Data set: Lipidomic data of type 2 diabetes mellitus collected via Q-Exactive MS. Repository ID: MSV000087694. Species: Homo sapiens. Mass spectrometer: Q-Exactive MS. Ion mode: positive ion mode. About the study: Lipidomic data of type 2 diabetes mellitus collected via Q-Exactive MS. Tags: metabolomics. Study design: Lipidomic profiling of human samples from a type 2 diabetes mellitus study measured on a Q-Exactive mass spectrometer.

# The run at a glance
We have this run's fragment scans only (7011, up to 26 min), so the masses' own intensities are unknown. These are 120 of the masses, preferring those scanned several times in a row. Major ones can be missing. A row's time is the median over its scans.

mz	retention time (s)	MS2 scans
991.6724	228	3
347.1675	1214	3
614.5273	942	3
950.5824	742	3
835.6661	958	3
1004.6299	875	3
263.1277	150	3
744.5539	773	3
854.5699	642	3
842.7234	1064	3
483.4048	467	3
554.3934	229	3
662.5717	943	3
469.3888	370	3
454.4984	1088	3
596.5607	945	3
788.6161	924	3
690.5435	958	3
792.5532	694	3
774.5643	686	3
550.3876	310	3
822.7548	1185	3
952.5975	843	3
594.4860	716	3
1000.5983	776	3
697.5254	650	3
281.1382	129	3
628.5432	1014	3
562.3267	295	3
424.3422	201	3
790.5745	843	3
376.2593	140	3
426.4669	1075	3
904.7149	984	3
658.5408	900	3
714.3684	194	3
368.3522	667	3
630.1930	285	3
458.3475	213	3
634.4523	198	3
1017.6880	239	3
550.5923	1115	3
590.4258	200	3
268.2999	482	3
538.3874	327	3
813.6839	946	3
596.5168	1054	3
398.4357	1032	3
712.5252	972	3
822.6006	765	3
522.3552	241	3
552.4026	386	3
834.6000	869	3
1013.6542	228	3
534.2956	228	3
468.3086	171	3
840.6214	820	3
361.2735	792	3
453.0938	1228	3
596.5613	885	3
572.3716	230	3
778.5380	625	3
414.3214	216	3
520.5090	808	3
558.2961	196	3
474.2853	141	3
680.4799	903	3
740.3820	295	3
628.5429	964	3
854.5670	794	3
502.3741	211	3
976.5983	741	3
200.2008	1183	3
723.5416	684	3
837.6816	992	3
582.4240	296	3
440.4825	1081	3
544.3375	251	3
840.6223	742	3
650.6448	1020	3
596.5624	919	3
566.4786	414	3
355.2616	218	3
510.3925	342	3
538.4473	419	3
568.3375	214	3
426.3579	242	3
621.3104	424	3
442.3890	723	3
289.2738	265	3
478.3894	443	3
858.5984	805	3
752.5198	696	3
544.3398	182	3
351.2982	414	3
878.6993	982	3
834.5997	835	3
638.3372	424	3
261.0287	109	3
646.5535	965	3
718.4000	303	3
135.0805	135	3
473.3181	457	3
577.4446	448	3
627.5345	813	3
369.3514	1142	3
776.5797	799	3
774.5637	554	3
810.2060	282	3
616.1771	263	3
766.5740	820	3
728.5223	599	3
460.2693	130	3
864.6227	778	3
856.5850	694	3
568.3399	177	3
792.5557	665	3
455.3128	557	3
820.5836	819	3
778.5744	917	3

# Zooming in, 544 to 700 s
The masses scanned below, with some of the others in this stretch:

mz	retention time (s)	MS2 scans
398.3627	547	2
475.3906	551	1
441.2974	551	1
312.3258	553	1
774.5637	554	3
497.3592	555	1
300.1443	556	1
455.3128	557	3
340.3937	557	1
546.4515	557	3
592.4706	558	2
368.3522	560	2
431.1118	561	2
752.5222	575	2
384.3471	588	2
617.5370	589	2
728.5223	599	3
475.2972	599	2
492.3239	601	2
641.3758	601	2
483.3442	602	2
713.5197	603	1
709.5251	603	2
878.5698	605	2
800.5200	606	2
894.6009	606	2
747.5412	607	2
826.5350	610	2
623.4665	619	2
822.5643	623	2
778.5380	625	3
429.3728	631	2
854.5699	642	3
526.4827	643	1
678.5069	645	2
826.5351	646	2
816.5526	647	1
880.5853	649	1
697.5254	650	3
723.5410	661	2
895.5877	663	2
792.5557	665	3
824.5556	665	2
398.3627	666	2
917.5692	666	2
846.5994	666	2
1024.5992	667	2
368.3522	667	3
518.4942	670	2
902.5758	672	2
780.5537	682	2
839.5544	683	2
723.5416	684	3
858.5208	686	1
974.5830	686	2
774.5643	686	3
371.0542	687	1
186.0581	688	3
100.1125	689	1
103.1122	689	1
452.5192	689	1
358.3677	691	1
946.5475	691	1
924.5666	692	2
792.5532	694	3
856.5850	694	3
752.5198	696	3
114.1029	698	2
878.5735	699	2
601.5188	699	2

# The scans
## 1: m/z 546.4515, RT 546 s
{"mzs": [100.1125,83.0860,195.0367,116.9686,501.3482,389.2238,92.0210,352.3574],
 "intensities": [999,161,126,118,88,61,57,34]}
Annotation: Fragments with one fitting formula: 100.1125 C6H14N+, 83.0860 C6H11+. Tentative formulas, best first: C34H60NO4+, score 0.25.

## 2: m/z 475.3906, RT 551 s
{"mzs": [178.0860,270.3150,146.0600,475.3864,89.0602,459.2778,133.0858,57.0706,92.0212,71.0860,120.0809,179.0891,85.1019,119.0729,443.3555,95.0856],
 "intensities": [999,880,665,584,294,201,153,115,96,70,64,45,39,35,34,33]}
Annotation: Fragments with one fitting formula: 120.0809 C8H10N+, 89.0602 C4H9O2+, 71.0860 C5H11+.

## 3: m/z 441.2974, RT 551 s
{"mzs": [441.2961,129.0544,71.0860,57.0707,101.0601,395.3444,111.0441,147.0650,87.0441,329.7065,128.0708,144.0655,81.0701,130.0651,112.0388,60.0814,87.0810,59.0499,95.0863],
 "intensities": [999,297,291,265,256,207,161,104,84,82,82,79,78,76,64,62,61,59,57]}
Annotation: Fragments with one fitting formula: 144.0655 C6H10NO3+, 130.0651 C9H8N+, 128.0708 C6H10NO2+, 111.0441 C6H7O2+, 101.0601 C5H9O2+, 95.0863 C7H11+, 87.0810 C5H11O+, 87.0441 C4H7O2+, 81.0701 C6H9+, 71.0860 C5H11+, 60.0814 C3H10N+, 59.0499 C3H7O+.

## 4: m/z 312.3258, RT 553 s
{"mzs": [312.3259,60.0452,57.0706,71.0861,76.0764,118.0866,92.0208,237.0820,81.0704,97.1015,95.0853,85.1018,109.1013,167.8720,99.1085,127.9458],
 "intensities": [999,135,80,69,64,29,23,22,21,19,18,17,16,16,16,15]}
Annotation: Likely formula C20H41NO ([M+H]+, ion C20H42NO+).
Peaks: 57.0706 C4H9+ | 60.0452 C2H6NO+ | 71.0861 C5H11+ | 76.0764 C3H10NO+ | 81.0704 C6H9+ | 85.1018 C6H13+ | 95.0853 C7H11+ | 97.1015 C7H13+ | 109.1013 C8H13+ | 312.3259 precursor
Ranked candidates for C20H41NO [M+H]+: N-octadecylacetamide, CCCCCCCCCCCCCCCCCCNC(C)=O 0.27 | something else 0.73

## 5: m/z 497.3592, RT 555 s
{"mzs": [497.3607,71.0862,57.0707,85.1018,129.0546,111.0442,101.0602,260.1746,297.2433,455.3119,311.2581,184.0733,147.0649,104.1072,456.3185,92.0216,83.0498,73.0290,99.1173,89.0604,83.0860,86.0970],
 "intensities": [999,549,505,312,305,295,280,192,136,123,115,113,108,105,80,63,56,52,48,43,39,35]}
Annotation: Best ion formula, uncertain: C30H50NaO4+. This ion alone may not settle the call.
Peaks: 57.0707 C4H9+ | 71.0862 C5H11+ | 73.0290 C3H5O2+ | 83.0498 C5H7O+ | 83.0860 C6H11+ | 85.1018 C6H13+ | 99.1173 C7H15+ | 101.0602 C5H9O2+ | 111.0442 C6H7O2+ | 129.0546 C6H9O3+ | 147.0649 C6H11O4+ | 297.2433 C18H33O3+ | 497.3607 precursor

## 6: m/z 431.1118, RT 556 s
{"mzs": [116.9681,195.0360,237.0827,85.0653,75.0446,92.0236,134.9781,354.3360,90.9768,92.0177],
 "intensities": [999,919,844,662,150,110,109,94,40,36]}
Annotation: Fragments with one fitting formula: 85.0653 C5H9O+, 75.0446 C3H7O2+.

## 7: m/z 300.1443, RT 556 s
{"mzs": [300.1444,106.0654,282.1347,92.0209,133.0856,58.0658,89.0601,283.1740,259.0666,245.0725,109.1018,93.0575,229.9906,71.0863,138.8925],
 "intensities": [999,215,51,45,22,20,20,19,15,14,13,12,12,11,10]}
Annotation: Best ion formula, uncertain: C14H22NO6+. A better scan would help confirm this.
Peaks: 58.0658 C3H8N+ | 71.0863 C5H11+ | 89.0601 C4H9O2+ | 106.0654 C7H8N+ | 109.1018 C8H13+ | 133.0856 C6H13O3+ | 282.1347 C14H20NO5+ loss of H2O | 300.1444 precursor

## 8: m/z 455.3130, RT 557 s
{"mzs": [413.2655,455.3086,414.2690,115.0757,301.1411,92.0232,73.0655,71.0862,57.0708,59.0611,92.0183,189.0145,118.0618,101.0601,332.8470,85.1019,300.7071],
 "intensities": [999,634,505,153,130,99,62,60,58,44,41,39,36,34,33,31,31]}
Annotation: Fragments with one fitting formula: 115.0757 C6H11O2+, 73.0655 C4H9O+, 71.0862 C5H11+.

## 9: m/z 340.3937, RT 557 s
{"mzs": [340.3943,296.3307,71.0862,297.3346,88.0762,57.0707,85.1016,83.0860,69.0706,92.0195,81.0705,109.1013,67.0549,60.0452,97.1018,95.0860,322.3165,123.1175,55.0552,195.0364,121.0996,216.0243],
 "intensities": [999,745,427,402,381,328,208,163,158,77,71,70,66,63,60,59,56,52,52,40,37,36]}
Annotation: Best ion formula, uncertain: C23H50N+.

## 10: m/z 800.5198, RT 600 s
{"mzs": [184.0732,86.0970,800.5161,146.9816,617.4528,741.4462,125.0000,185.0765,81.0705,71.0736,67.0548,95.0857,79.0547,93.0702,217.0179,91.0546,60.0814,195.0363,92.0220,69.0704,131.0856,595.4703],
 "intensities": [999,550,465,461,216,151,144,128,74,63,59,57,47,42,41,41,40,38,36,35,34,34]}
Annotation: Composition C44H76NNaO8P+; not identified further. Class: Glycerophospholipids.
Peaks: 60.0814 C3H10N+ | 67.0548 C5H7+ | 79.0547 C6H7+ | 81.0705 C6H9+ | 86.0970 C5H12N+ | 91.0546 C7H7+ | 93.0702 C7H9+ | 95.0857 C7H11+ | 146.9816 C2H5NaO4P+ | 617.4528 C32H67NaO7P+ | 800.5161 precursor

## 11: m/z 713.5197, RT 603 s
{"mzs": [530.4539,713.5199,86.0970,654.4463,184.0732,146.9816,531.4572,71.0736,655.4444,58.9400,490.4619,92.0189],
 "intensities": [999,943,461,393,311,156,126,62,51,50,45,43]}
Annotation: Composition C37H75N2NaO7P+; not identified further.

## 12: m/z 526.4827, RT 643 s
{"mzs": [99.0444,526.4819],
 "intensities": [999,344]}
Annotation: The ion is best explained as C32H64NO4+.
Peaks: 99.0444 C5H7O2+ | 526.4819 precursor

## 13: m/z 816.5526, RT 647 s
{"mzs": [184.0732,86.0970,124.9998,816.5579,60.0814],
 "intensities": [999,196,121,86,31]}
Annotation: Precursor ion composition C47H79NO8P+; no structure assigned.
Peaks: 86.0970 C5H12N+ | 124.9998 C2H6O4P+ | 184.0732 C5H15NO4P+ | 816.5579 precursor

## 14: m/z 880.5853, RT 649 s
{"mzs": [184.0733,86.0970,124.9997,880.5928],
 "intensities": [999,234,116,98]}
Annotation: [M+H]+ of PC 44:11, C52H82NO8P (rule-based lipid annotation).
Peaks: 86.0970 C5H12N+ | 124.9997 C2H6O4P+ | 184.0733 C5H15NO4P+ | 880.5928 precursor

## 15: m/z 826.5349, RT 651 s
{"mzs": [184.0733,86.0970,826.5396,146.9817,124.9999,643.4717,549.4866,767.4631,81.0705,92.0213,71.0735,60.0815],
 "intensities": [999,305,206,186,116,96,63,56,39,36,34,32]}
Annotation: Composition C46H78NNaO8P+; not identified further. Class: Glycerophospholipids. This ion alone may not settle the call.
Peaks: 86.0970 C5H12N+ | 146.9817 C2H5NaO4P+ | 549.4866 C33H66NaO4+ | 767.4631 C43H69NaO8P+ loss of C3H9N | 826.5396 precursor

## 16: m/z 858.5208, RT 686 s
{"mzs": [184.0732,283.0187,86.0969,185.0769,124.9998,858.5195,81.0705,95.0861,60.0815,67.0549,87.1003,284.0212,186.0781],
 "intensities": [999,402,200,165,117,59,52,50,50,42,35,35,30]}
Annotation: Fragments with one fitting formula: 95.0861 C7H11+, 86.0969 C5H12N+, 81.0705 C6H9+, 60.0815 C3H10N+.

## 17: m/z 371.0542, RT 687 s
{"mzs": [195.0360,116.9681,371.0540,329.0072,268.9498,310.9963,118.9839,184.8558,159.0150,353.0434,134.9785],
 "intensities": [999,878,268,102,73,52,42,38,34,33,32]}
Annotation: Likely metal adduct ion.

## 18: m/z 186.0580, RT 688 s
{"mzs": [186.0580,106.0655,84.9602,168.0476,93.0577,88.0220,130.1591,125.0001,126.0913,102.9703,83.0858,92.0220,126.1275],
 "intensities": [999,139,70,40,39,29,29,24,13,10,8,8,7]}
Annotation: Best ion formula, uncertain: C8H12NO2S+.
Peaks: 83.0858 C6H11+ | 88.0220 C3H6NS+ loss of C5H6O2 | 93.0577 C6H7N+• | 106.0655 C7H8N+ loss of CH4O2S | 126.0913 C7H12NO+ loss of COS | 168.0476 C8H10NOS+ loss of H2O | 186.0580 precursor

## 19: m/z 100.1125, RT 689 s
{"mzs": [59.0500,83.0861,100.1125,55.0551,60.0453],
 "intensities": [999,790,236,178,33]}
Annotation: Composition C6H14N+; not identified further.

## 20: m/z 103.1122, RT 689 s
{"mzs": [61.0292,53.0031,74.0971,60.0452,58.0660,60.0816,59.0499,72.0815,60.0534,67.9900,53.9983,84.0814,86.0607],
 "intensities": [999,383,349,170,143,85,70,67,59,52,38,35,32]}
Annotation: Fragments with one fitting formula: 74.0971 C4H12N+, 72.0815 C4H10N+.

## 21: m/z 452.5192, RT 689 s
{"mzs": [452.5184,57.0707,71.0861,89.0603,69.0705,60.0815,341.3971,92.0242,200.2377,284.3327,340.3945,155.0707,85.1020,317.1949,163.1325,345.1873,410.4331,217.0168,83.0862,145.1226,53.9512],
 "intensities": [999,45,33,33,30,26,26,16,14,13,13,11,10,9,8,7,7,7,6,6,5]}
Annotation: Fragments with one fitting formula: 155.0707 C8H11O3+, 145.1226 C8H17O2+, 92.0242 C4H2N3+, 89.0603 C4H9O2+, 83.0862 C6H11+, 71.0861 C5H11+, 69.0705 C5H9+, 60.0815 C3H10N+.

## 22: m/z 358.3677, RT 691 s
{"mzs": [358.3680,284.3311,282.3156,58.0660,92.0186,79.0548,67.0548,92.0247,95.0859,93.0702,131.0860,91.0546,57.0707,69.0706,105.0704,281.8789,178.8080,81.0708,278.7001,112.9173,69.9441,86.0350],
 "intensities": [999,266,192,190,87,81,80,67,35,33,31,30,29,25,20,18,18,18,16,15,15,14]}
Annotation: Best ion formula, uncertain: C22H48NO2+.
Peaks: 57.0707 C4H9+ | 58.0660 C3H8N+ | 67.0548 C5H7+ | 69.0706 C5H9+ | 79.0548 C6H7+ | 81.0708 C6H9+ | 93.0702 C7H9+ | 95.0859 C7H11+ | 282.3156 C19H40N+ loss of C3H8O2 | 358.3680 precursor

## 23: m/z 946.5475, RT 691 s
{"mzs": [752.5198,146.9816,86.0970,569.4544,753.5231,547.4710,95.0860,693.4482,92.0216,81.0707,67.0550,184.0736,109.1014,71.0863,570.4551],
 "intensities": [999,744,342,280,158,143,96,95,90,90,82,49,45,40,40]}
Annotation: Fragments with one fitting formula: 95.0860 C7H11+, 86.0970 C5H12N+, 81.0707 C6H9+, 67.0550 C5H7+.

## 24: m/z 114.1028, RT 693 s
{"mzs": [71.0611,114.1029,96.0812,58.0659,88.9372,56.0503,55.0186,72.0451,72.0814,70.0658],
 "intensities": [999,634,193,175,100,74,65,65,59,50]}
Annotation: Likely formula C5H11N3 ([M+H]+, ion C5H12N3+).
Peaks: 56.0503 C3H6N+ loss of C2H6N2 | 58.0659 C3H8N+ loss of C2H4N2 | 70.0658 C4H8N+ loss of CH4N2 | 71.0611 C3H7N2+ loss of C2H5N | 72.0814 C4H10N+ loss of CH2N2 | 114.1029 precursor

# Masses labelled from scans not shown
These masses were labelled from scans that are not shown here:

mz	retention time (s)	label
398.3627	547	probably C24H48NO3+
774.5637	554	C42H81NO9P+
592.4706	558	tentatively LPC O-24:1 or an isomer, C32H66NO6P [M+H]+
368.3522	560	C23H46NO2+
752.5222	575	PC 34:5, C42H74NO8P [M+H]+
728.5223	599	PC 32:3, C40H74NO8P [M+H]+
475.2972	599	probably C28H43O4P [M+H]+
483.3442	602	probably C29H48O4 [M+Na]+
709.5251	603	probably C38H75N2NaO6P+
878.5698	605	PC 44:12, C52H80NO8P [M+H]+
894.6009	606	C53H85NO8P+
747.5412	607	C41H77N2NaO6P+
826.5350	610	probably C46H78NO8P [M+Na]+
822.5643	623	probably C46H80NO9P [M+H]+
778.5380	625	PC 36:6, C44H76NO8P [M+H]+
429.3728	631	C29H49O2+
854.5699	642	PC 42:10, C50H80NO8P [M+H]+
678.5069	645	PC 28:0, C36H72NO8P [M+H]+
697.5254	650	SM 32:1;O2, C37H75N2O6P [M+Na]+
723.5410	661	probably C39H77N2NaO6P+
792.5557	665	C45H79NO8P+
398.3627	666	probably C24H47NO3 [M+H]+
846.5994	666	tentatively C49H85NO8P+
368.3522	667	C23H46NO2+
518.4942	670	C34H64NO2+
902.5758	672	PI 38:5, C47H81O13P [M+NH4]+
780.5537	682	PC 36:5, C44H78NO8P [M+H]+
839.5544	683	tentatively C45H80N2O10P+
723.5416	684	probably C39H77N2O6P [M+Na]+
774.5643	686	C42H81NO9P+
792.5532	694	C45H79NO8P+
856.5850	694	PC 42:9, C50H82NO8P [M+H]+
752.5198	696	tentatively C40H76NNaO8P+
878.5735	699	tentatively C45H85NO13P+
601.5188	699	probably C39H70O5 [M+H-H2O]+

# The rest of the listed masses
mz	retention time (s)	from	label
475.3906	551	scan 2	unknown
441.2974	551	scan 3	unknown
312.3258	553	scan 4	probably C20H41NO [M+H]+
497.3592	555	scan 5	tentatively C30H50NaO4+
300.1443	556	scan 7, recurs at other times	tentatively C14H22NO6+ (perhaps background, or a peak's tail)
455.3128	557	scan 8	unknown
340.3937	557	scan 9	tentatively C23H50N+
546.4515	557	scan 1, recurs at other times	unknown (perhaps background, or a peak's tail)
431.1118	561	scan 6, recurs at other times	unknown (perhaps background, or a peak's tail)
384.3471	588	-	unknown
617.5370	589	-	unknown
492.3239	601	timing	probably [M+NH4]+ of the molecule that gives 475.2972 (C28H43O4P)
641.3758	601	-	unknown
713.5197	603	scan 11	probably C37H75N2NaO7P+
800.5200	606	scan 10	C44H76NNaO8P+
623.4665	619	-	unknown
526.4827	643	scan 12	C32H64NO4+
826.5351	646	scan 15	probably C46H78NNaO8P+
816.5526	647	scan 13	C47H79NO8P+
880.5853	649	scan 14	PC 44:11, C52H82NO8P [M+H]+
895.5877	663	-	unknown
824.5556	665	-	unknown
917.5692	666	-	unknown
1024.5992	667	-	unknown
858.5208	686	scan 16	unknown
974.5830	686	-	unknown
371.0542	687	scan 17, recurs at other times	probably a metal adduct ion (perhaps background, or a peak's tail)
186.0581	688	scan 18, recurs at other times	tentatively C8H12NO2S+ (perhaps background, or a peak's tail)
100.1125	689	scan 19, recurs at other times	probably C6H14N+ (perhaps background, or a peak's tail)
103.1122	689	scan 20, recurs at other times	unknown (perhaps background, or a peak's tail)
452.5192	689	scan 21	unknown
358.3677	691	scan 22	tentatively C22H48NO2+
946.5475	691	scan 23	unknown
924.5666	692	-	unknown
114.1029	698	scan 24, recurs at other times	probably C5H11N3 [M+H]+ (perhaps background, or a peak's tail)

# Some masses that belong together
- At 599 s, 2 masses probably come from one molecule, C28H43O4P: 475.2972 [M+H]+ and 492.3239 [M+NH4]+.